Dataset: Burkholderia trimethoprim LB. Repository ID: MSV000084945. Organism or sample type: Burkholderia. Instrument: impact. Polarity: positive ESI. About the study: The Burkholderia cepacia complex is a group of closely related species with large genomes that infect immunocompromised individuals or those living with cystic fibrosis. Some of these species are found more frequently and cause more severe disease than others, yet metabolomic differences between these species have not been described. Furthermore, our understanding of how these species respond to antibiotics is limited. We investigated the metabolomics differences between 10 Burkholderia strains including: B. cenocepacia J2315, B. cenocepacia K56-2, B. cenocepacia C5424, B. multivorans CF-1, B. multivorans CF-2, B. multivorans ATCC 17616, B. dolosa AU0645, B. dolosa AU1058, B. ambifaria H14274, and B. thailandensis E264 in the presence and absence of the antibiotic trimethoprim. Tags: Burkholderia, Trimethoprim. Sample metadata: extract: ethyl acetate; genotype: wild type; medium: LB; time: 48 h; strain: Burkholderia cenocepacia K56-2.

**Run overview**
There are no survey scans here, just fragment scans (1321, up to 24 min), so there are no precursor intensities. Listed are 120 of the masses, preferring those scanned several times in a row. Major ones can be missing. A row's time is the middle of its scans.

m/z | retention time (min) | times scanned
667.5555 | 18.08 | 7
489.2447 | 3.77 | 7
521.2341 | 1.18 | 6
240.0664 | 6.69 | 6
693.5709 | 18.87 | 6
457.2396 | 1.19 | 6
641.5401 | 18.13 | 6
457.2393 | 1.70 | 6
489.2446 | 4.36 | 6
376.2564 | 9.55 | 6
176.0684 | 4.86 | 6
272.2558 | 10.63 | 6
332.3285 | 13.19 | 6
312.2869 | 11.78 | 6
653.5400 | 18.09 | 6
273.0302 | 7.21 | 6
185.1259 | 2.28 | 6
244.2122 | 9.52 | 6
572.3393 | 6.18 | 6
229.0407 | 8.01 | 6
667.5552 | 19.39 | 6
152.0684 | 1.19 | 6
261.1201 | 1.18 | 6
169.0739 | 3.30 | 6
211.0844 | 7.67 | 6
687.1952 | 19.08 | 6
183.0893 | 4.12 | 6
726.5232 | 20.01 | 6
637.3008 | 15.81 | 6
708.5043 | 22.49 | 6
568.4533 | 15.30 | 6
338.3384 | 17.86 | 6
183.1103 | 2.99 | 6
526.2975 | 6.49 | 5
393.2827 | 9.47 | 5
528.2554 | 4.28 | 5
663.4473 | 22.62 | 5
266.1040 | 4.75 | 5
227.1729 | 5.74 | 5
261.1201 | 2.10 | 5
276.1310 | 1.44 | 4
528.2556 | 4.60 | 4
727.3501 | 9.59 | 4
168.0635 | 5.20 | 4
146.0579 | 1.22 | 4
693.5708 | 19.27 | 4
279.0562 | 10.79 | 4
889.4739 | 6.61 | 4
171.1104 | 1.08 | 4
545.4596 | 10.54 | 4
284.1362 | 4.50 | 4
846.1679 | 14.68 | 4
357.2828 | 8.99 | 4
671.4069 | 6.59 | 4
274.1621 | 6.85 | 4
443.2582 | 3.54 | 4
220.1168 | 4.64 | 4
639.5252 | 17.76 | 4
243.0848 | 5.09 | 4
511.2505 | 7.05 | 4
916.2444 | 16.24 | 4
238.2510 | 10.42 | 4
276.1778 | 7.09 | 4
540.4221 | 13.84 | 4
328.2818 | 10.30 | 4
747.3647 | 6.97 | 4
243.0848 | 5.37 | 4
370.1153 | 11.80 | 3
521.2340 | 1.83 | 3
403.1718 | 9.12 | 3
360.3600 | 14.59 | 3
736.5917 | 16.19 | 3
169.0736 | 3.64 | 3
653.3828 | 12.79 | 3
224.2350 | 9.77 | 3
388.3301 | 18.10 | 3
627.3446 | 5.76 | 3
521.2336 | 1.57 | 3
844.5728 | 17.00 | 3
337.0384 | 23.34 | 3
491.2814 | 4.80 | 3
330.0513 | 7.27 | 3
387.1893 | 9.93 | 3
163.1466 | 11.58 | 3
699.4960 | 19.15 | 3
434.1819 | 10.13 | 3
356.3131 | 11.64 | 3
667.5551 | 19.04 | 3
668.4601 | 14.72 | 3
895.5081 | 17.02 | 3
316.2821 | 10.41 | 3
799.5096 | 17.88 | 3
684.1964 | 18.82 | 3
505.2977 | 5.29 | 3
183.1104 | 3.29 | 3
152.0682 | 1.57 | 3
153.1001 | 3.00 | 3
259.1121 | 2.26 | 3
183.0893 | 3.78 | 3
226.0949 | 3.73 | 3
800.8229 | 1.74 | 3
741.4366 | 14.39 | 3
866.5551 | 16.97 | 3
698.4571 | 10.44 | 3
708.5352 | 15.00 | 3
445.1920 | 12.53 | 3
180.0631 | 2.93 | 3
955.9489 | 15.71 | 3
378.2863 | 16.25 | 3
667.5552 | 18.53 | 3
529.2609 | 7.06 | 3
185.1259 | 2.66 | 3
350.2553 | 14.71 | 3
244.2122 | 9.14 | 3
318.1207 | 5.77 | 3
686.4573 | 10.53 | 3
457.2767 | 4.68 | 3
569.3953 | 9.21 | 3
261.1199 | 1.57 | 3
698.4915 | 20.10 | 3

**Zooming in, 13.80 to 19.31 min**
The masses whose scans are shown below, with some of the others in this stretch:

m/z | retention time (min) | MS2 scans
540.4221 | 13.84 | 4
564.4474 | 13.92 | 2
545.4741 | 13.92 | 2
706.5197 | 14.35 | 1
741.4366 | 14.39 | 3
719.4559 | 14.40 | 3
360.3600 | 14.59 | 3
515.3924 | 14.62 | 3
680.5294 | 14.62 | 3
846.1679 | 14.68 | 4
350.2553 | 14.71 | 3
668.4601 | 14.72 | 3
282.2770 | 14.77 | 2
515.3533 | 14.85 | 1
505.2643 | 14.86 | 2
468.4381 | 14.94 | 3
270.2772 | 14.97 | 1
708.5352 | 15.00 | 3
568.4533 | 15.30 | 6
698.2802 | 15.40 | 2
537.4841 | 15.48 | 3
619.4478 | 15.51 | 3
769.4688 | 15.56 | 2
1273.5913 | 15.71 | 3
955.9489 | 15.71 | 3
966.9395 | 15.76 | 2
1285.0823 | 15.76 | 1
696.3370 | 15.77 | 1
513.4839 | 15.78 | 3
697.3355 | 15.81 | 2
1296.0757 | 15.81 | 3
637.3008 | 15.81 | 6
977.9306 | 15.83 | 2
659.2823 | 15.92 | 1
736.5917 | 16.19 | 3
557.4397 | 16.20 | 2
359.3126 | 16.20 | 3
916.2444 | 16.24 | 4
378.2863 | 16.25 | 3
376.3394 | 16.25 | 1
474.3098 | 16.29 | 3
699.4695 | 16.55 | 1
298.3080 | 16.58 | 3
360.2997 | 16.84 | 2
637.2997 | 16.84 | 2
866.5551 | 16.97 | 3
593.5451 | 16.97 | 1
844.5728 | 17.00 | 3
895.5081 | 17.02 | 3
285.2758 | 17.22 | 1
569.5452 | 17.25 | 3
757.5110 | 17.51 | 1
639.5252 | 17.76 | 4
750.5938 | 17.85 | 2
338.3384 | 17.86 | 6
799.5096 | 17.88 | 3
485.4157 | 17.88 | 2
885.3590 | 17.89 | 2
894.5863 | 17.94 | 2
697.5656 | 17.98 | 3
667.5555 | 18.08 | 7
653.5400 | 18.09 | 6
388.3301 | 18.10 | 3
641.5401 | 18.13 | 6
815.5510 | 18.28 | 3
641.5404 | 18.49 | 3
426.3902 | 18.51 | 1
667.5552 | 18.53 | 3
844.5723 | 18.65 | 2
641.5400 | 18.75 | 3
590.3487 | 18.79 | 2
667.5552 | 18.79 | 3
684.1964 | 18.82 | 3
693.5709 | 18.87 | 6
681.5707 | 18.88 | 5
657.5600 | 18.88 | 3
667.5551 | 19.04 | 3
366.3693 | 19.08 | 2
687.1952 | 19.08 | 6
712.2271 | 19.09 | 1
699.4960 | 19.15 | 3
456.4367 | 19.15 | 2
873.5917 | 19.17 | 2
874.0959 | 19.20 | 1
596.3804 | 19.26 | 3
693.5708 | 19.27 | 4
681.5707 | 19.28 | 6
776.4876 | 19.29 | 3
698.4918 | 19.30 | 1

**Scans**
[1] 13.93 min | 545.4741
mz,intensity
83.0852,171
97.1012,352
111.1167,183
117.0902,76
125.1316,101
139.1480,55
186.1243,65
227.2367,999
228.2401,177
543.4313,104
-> Tentative composition C32H65O6+. Another ion of the same compound would help confirm this. (p = 0.63)

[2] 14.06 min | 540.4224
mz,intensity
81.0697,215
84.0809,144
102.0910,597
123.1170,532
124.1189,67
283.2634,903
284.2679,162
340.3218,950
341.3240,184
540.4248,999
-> Peaks explained: 340.3218 C21H42NO2+, 283.2634 C18H35O2+. C31H58NO6+; most likely C31H57NO6 as [M+H]+. No structure assigned. (p = 0.79).
Chance of each structure for C31H57NO6 [M+H]+:
CCCCCCCCCCCCCCCC(=O)OCCN1C(C)(C)CC(OC(=O)CCC(=O)O)CC1(C)C (in silico) (0.23)
none of these (0.77)

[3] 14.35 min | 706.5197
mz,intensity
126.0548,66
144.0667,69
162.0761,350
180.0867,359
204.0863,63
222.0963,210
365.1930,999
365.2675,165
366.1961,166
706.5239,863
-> Peaks explained: 365.2675 C22H37O4+, 222.0963 C8H16NO6+, 204.0863 C8H14NO5+, 180.0867 C6H14NO5+, 162.0761 C6H12NO4+, 126.0548 C6H8NO2+. Tentative composition C41H72NO8+.

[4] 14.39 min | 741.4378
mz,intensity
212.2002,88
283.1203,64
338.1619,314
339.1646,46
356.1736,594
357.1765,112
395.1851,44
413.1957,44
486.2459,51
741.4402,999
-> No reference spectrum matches. Candidate ion formulas, none certain: C43H62N2NaO7+ 0.12.

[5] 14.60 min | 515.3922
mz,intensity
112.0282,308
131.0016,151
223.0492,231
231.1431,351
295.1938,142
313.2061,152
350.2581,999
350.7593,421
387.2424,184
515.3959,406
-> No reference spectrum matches. Formula: undetermined.

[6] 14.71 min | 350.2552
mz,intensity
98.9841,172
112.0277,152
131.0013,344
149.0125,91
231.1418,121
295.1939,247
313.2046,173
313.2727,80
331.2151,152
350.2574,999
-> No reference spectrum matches. Formula: undetermined.

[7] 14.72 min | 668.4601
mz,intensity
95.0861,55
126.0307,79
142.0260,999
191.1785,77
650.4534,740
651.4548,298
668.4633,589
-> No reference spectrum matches. Candidate ion formulas, none certain: C37H67NO7P+ 0.48; C44H62NO4+ 0.36; C39H67KNO5+ 0.13. Mass differences fit H2O to 650.4534.

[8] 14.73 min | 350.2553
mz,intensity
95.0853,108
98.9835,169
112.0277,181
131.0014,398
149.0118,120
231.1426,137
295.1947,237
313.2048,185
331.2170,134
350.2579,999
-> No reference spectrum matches. Formula: undetermined. By mass alone: 95.0853 C7H11+.

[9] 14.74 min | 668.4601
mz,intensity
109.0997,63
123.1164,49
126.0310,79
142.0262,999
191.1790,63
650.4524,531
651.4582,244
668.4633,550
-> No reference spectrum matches. Candidate ion formulas, none certain: C37H67NO7P+ 0.69; C39H67KNO5+ 0.26. Top candidate: [M+H]+ of C37H66NO7P. Assuming C37H67NO7P+: assigned product ions: 650.4524 C37H65NO6P+, 191.1790 C14H23+, 142.0262 C2H9NO4P+, 126.0310 C2H9NO3P+. Mass differences fit H2O to 650.4524.

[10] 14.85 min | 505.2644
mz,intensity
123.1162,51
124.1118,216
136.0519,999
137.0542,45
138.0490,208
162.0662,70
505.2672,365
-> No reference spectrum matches. Formula: undetermined. By mass alone: 124.1118 C8H14N+, 123.1162 C9H15+.

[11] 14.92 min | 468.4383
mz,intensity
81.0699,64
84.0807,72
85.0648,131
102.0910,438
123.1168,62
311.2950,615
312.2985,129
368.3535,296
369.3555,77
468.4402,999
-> [M+H]+ of C29H57NO3; a weak lead is CCCCCCCCCCCCCCCCCC(=O)OCCN1C(C)(C)CC(O)CC1(C)C or something close to it. (p = 0.59)

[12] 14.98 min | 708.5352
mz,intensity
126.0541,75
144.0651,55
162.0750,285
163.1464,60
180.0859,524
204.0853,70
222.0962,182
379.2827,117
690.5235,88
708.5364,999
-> [M+H]+ of C41H73NO8; best candidate, uncertain: Bacteriohopanetetrol carbapseudopentose ether, CC(CCC(O)C(O)C(O)COC1C(N)C(O)C(O)C1(O)CO)C1CCC2(C)C1CCC1(C)C2CCC2C3(C)CCCC(C)(C)C3CCC21C. (p = 0.58).
Chance of each structure for C41H73NO8 [M+H]+:
Bacteriohopanetetrol carbapseudopentose ether, CC(CCC(O)C(O)C(O)COC1C(N)C(O)C(O)C1(O)CO)C1CCC2(C)C1CCC1(C)C2CCC2C3(C)CCCC(C)(C)C3CCC21C (0.58)
Bacteriohopanetetrol glucosamine, CC(CCC(O)C(O)C(O)COC1OC(CO)C(O)C(O)C1N)C1CCC2(C)C1CCC1(C)C2CCC2C3(C)CCCC(C)(C)C3CCC21C (0.05)
none of these (0.37)

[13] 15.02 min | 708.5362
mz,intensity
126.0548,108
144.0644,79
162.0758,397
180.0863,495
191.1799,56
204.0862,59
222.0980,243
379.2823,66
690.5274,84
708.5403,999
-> [M+H]+ of C41H73NO8; best candidate, uncertain: Bacteriohopanetetrol carbapseudopentose ether, CC(CCC(O)C(O)C(O)COC1C(N)C(O)C(O)C1(O)CO)C1CCC2(C)C1CCC1(C)C2CCC2C3(C)CCCC(C)(C)C3CCC21C. (p = 0.58). Class: Prenol lipids.
Chance of each structure for C41H73NO8 [M+H]+:
Bacteriohopanetetrol carbapseudopentose ether, CC(CCC(O)C(O)C(O)COC1C(N)C(O)C(O)C1(O)CO)C1CCC2(C)C1CCC1(C)C2CCC2C3(C)CCCC(C)(C)C3CCC21C (0.58)
Bacteriohopanetetrol glucosamine, CC(CCC(O)C(O)C(O)COC1OC(CO)C(O)C(O)C1N)C1CCC2(C)C1CCC1(C)C2CCC2C3(C)CCCC(C)(C)C3CCC21C (0.05)
none of these (0.37)

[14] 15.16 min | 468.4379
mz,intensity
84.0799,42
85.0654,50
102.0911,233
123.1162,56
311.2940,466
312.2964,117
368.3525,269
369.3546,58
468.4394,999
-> [M+H]+ of C29H57NO3; a weak lead is CCCCCCCCCCCCCCCCCC(=O)OCCN1C(C)(C)CC(O)CC1(C)C or something close to it. (p = 0.60)

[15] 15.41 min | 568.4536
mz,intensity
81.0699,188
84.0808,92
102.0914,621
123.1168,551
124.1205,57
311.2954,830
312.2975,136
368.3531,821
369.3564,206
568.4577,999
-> Fragments: 368.3531 C23H46NO2+, 102.0914 C5H12NO+. C33H62NO6+; most likely C33H61NO6 as [M+H]+. No structure assigned. (p = 0.97).
Chance of each structure for C33H61NO6 [M+H]+:
CCCCCCCCCCCCCCCCCC(=O)OCCN1C(C)(C)CC(OC(=O)CCC(=O)O)CC1(C)C (in silico) (0.22)
none of these (0.78)

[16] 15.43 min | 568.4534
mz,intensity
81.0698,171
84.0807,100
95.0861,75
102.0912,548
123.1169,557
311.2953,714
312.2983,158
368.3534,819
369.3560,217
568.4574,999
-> Fragment formulas: 123.1169 C9H15+, 102.0912 C5H12NO+, 81.0698 C6H9+. C33H62NO6+; most likely C33H61NO6 as [M+H]+. No structure assigned.

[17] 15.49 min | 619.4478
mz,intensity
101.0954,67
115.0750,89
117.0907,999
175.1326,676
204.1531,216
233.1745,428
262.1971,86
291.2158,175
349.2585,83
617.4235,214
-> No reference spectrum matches. Candidate ion formulas, none certain: C32H63N2O9+ 0.41; C35H64NaO7+ 0.11. By mass alone: 117.0907 C6H13O2+, 115.0750 C6H11O2+.

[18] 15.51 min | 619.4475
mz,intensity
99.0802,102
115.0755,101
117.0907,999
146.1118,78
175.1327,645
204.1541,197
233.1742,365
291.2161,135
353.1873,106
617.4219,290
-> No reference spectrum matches. Formula: undetermined. By mass alone: 117.0907 C6H13O2+, 115.0755 C6H11O2+, 99.0802 C6H11O+.

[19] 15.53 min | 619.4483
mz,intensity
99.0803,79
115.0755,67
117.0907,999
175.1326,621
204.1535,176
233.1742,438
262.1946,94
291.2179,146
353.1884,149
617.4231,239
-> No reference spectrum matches. Candidate ion formulas, none certain: C32H63N2O9+ 0.20. By mass alone: 117.0907 C6H13O2+, 115.0755 C6H11O2+, 99.0803 C6H11O+.

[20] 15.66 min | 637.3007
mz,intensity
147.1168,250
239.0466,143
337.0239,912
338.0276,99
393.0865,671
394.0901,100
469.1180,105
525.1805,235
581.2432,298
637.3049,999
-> Assigned product ions: 581.2432 C29H43O8P2+, 525.1805 C25H35O8P2+, 393.0865 C15H23O8P2+, 147.1168 C11H15+. Tentative composition C33H51O8P2+. (p = 0.58).
Chance of each structure for C33H50O8P2 [M+H]+:
CC(C)(C)c1ccc(OP2(=O)OCC3(CO2)COP(=O)(Oc2ccc(C(C)(C)C)cc2C(C)(C)C)OC3)c(C(C)(C)C)c1 (0.47)
none of these (0.53)

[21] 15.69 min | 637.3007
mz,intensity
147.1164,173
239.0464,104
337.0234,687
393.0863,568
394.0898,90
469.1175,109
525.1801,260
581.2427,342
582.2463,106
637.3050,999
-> Fragment formulas: 393.0863 C15H23O8P2+, 337.0234 C11H15O8P2+. Tentative composition C33H51O8P2+. (p = 0.58).
Chance of each structure for C33H50O8P2 [M+H]+:
CC(C)(C)c1ccc(OP2(=O)OCC3(CO2)COP(=O)(Oc2ccc(C(C)(C)C)cc2C(C)(C)C)OC3)c(C(C)(C)C)c1 (0.47)
none of these (0.53)

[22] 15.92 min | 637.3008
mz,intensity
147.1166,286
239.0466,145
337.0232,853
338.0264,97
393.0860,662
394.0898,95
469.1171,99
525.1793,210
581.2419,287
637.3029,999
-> Assigned ions: 581.2419 C29H43O8P2+, 393.0860 C15H23O8P2+, 337.0232 C11H15O8P2+. Tentative composition C33H51O8P2+. (p = 0.58).
Chance of each structure for C33H50O8P2 [M+H]+:
CC(C)(C)c1ccc(OP2(=O)OCC3(CO2)COP(=O)(Oc2ccc(C(C)(C)C)cc2C(C)(C)C)OC3)c(C(C)(C)C)c1 (0.47)
none of these (0.53)

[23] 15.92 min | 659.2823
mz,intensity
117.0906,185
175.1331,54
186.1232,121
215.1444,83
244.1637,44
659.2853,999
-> Tentative composition C33H50NaO8P2+. Another ion of the same compound would help confirm this.

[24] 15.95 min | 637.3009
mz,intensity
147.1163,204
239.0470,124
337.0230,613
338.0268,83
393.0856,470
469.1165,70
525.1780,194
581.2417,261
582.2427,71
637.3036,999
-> Fragment formulas: 581.2417 C29H43O8P2+, 525.1780 C25H35O8P2+, 393.0856 C15H23O8P2+, 337.0230 C11H15O8P2+, 239.0470 C11H12O4P+, 147.1163 C11H15+. Tentative composition C33H51O8P2+. (p = 0.58).
Chance of each structure for C33H50O8P2 [M+H]+:
CC(C)(C)c1ccc(OP2(=O)OCC3(CO2)COP(=O)(Oc2ccc(C(C)(C)C)cc2C(C)(C)C)OC3)c(C(C)(C)C)c1 (0.47)
none of these (0.53)

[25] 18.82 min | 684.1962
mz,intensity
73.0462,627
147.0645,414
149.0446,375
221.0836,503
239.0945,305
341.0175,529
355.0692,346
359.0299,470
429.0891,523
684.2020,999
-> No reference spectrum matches. Formula: undetermined.

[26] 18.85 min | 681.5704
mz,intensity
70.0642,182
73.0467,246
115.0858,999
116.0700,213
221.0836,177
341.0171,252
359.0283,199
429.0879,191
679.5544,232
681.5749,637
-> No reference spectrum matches. Formula: undetermined. By mass alone: 116.0700 C5H10NO2+, 115.0858 C5H11N2O+.

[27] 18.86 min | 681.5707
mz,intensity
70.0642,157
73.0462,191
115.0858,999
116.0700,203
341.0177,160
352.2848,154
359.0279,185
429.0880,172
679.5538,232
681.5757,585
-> [M+H]+ of C40H76N2O6; a weak lead is CCCCCCCCCCCCCC(CC(=O)NC(CCCN)C(=O)O)OC(=O)C(O)CCCCCCCCC1CC1CCCCCC or something close to it. (p = 0.52)

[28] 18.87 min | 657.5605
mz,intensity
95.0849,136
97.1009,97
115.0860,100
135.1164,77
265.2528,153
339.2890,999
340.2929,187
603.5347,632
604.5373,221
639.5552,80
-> Tentative composition C39H77O7+.

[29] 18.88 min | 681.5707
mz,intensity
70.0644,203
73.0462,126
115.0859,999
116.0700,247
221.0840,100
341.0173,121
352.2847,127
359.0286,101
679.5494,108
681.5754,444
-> Assigned ions: 352.2847 C21H38NO3+, 116.0700 C5H10NO2+, 115.0859 C5H11N2O+, 70.0644 C4H8N+. [M+H]+ of C40H76N2O6; a weak lead is CCCCCCCCCCCCCC(CC(=O)NC(CCCN)C(=O)O)OC(=O)C(O)CCCCCCCCC1CC1CCCCCC or something close to it. (p = 0.52) Class: Carboxylic acids and derivatives.

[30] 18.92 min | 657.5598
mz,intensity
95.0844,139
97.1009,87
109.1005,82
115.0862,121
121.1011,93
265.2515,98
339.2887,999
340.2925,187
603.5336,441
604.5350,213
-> Fragments: 603.5336 C39H71O4+, 339.2887 C21H39O3+, 265.2515 C18H33O+, 95.0844 C7H11+. Tentative composition C39H77O7+.

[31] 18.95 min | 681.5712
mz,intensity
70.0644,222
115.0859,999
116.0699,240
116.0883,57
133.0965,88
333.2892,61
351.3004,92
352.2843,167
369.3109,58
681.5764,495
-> [M+H]+ of C40H76N2O6; a weak lead is CCCCCCCCCCCCCC(CC(=O)NC(CCCN)C(=O)O)OC(=O)CC(O)CCCCCCCC1CC1CCCCCC or something close to it. (p = 0.52) Class: Carboxylic acids and derivatives.

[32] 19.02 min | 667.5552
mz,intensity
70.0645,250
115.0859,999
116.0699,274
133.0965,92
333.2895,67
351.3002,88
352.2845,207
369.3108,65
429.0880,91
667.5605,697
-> Fragment formulas: 352.2845 C21H38NO3+, 351.3002 C21H39N2O2+, 133.0965 C5H13N2O2+, 116.0699 C5H10NO2+, 115.0859 C5H11N2O+, 70.0645 C4H8N+. C39H75N2O6+; most likely C39H74N2O6 as [M+H]+. No structure assigned. (p = 0.86).
Chance of each structure for C39H74N2O6 [M+H]+:
CCCCCCC=CCCCCCCCC(O)CC(=O)OC(CCCCCCCCCCCCC)CC(=O)NC(CCCN)C(=O)O (in silico) (0.11)
none of these (0.89)

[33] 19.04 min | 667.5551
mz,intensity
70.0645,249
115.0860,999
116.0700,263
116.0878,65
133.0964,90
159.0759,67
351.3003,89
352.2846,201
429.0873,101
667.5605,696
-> Fragment formulas: 116.0700 C5H10NO2+, 115.0860 C5H11N2O+, 70.0645 C4H8N+. C39H75N2O6+; most likely C39H74N2O6 as [M+H]+. No structure assigned. (p = 0.85).
Chance of each structure for C39H74N2O6 [M+H]+:
CCCCCCC=CCCCCCCCC(O)CC(=O)OC(CCCCCCCCCCCCC)CC(=O)NC(CCCN)C(=O)O (in silico) (0.11)
none of these (0.89)

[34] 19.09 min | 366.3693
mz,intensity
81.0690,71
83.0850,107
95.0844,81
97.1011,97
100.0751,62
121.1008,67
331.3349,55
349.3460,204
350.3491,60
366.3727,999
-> Fragment formulas: 349.3460 C24H45O+, 83.0850 C6H11+. Tentatively the lipid FA 24:1 amide (C24H47NO, [M+H]+). (p = 0.56)

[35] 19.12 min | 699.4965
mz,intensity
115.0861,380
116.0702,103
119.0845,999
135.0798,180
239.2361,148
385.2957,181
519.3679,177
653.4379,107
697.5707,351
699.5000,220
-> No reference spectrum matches. Formula: undetermined. By mass alone: 116.0702 C5H10NO2+, 115.0861 C5H11N2O+.

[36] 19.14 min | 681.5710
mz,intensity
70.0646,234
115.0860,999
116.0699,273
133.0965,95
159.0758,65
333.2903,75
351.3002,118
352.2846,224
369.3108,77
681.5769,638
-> Peaks explained: 352.2846 C21H38NO3+, 351.3002 C21H39N2O2+, 133.0965 C5H13N2O2+, 116.0699 C5H10NO2+, 115.0860 C5H11N2O+, 70.0646 C4H8N+. [M+H]+ of C40H76N2O6; a weak lead is CCCCCCCCCCCCCC(CC(=O)NC(CCCN)C(=O)O)OC(=O)CC(O)CCCCCCCC1CC1CCCCCC or something close to it. (p = 0.53) Class: Carboxylic acids and derivatives.

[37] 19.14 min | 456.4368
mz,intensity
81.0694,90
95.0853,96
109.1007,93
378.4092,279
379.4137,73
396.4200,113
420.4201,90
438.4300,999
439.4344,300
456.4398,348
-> Fragment formulas: 438.4300 C28H56NO2+, 396.4200 C26H54NO+, 378.4092 C26H52N+. Probably Cer 28:0;O2, C28H57NO3, as [M+H]+. (p = 0.85)

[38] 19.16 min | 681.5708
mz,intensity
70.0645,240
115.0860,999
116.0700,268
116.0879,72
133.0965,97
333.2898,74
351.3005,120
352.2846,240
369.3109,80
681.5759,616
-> Assigned ions: 116.0700 C5H10NO2+, 115.0860 C5H11N2O+. [M+H]+ of C40H76N2O6; a weak lead is CCCCCCCCCCCCCC(CC(=O)NC(CCCN)C(=O)O)OC(=O)CC(O)CCCCCCCC1CC1CCCCCC or something close to it. (p = 0.53)

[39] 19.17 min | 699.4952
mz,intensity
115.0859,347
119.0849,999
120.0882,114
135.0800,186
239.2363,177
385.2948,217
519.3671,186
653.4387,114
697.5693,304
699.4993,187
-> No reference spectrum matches. Formula: undetermined. By mass alone: 135.0800 C9H11O+, 119.0849 C9H11+, 115.0859 C5H11N2O+.

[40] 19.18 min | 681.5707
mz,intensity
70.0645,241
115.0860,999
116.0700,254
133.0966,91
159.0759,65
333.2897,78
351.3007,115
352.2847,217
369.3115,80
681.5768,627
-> [M+H]+ of C40H76N2O6; a weak lead is CCCCCCCCCCCCCC(CC(=O)NC(CCCN)C(=O)O)OC(=O)CC(O)CCCCCCCC1CC1CCCCCC or something close to it. (p = 0.53)

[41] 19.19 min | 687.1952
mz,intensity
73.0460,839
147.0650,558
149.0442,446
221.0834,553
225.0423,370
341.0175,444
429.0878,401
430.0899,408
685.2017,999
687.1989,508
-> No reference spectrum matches. Formula: undetermined. By mass alone: 149.0442 C5H9O5+, 147.0650 C6H11O4+.

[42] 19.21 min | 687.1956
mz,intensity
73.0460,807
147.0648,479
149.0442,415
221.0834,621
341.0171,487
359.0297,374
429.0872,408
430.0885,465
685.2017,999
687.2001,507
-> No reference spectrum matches. Formula: undetermined. By mass alone: 149.0442 C5H9O5+.

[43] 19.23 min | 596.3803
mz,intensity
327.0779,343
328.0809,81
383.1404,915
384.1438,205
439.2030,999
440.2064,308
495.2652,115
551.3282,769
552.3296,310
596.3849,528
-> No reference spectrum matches. Candidate ion formulas, none certain: C36H55NO4P+ 0.09. Mass differences fit C2H7N to 551.3282.

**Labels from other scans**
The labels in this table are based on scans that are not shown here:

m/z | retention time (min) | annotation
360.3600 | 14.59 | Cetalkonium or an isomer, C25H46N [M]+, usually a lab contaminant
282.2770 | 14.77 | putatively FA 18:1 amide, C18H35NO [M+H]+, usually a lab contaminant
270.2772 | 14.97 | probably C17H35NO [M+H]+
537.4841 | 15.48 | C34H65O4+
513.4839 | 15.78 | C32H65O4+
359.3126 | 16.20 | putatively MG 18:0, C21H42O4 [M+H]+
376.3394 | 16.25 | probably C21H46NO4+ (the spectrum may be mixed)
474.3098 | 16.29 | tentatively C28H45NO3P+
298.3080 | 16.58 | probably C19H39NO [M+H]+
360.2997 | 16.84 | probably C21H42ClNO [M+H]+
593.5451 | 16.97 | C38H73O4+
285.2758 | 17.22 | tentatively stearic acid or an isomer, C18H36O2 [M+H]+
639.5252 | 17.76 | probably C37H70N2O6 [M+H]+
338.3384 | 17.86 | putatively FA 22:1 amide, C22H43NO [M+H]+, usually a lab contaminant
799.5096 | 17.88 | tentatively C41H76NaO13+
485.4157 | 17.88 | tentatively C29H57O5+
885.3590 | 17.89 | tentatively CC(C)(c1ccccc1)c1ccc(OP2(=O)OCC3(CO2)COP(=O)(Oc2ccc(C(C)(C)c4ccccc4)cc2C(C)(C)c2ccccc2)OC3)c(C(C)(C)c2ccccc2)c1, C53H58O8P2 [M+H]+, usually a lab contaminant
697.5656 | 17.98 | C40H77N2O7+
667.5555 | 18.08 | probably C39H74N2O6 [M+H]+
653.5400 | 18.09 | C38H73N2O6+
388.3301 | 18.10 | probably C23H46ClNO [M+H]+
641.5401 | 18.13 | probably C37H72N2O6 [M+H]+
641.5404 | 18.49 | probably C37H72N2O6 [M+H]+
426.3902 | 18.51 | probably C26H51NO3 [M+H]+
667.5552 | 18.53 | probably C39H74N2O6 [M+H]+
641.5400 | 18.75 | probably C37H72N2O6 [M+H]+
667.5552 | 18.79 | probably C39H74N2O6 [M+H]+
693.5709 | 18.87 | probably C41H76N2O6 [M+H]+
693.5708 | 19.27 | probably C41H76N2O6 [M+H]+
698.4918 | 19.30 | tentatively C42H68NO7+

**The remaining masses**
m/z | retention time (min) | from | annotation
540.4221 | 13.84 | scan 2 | probably C31H57NO6 [M+H]+
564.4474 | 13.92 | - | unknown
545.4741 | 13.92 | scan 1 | tentatively C32H65O6+
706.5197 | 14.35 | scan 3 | tentatively C41H72NO8+
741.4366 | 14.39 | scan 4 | unknown
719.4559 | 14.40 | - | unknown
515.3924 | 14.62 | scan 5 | unknown
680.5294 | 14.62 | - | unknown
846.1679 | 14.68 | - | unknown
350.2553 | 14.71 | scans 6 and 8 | unknown
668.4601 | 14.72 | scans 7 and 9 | unknown
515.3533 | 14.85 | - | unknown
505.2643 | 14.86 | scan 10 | unknown
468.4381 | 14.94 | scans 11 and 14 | tentatively CCCCCCCCCCCCCCCCCC(=O)OCCN1C(C)(C)CC(O)CC1(C)C or an isomer, C29H57NO3 [M+H]+, usually a lab contaminant
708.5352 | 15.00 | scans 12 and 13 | tentatively Bacteriohopanetetrol carbapseudopentose ether, C41H73NO8 [M+H]+
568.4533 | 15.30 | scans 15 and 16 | probably C33H61NO6 [M+H]+
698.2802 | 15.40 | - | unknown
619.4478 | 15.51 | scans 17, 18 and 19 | unknown
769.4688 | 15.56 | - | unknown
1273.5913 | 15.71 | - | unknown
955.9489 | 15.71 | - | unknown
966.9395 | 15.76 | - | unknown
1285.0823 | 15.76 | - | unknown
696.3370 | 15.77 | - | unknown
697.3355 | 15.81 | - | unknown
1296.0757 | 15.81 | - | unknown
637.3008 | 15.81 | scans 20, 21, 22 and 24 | tentatively C33H51O8P2+
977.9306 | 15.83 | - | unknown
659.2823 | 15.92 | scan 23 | tentatively C33H50NaO8P2+
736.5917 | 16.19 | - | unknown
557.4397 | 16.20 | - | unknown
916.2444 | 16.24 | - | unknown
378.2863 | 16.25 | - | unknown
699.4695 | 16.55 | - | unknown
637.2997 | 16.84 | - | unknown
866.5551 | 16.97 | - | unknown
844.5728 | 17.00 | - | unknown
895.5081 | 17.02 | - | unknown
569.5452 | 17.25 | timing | probably [2M+H]+ of the molecule that gives 285.2758 (tentatively stearic acid or an isomer)
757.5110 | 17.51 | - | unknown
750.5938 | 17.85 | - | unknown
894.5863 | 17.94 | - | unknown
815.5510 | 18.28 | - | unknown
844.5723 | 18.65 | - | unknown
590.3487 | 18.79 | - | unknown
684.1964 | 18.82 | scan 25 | unknown
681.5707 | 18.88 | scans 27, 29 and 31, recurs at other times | tentatively CCCCCCCCCCCCCC(CC(=O)NC(CCCN)C(=O)O)OC(=O)C(O)CCCCCCCCC1CC1CCCCCC or an isomer, C40H76N2O6 [M+H]+ (perhaps background, or a peak's tail)
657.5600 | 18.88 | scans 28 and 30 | tentatively C39H77O7+
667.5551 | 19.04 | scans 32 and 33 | probably C39H74N2O6 [M+H]+
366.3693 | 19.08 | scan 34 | tentatively FA 24:1 amide, C24H47NO [M+H]+, usually a lab contaminant
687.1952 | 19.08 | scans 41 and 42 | unknown
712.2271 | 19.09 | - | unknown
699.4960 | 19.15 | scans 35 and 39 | unknown
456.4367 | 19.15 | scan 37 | likely Cer 28:0;O2, C28H57NO3 [M+H]+
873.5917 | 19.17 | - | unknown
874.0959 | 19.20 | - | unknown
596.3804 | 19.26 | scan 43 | unknown
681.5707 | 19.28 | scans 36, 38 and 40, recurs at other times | tentatively CCCCCCCCCCCCCC(CC(=O)NC(CCCN)C(=O)O)OC(=O)CC(O)CCCCCCCC1CC1CCCCCC or an isomer, C40H76N2O6 [M+H]+ (perhaps background, or a peak's tail)
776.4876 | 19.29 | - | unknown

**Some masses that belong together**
- At 17.22 min, 2 masses probably come from one molecule, tentatively stearic acid or an isomer (C18H36O2): 285.2758 [M+H]+ and 569.5452 [2M+H]+.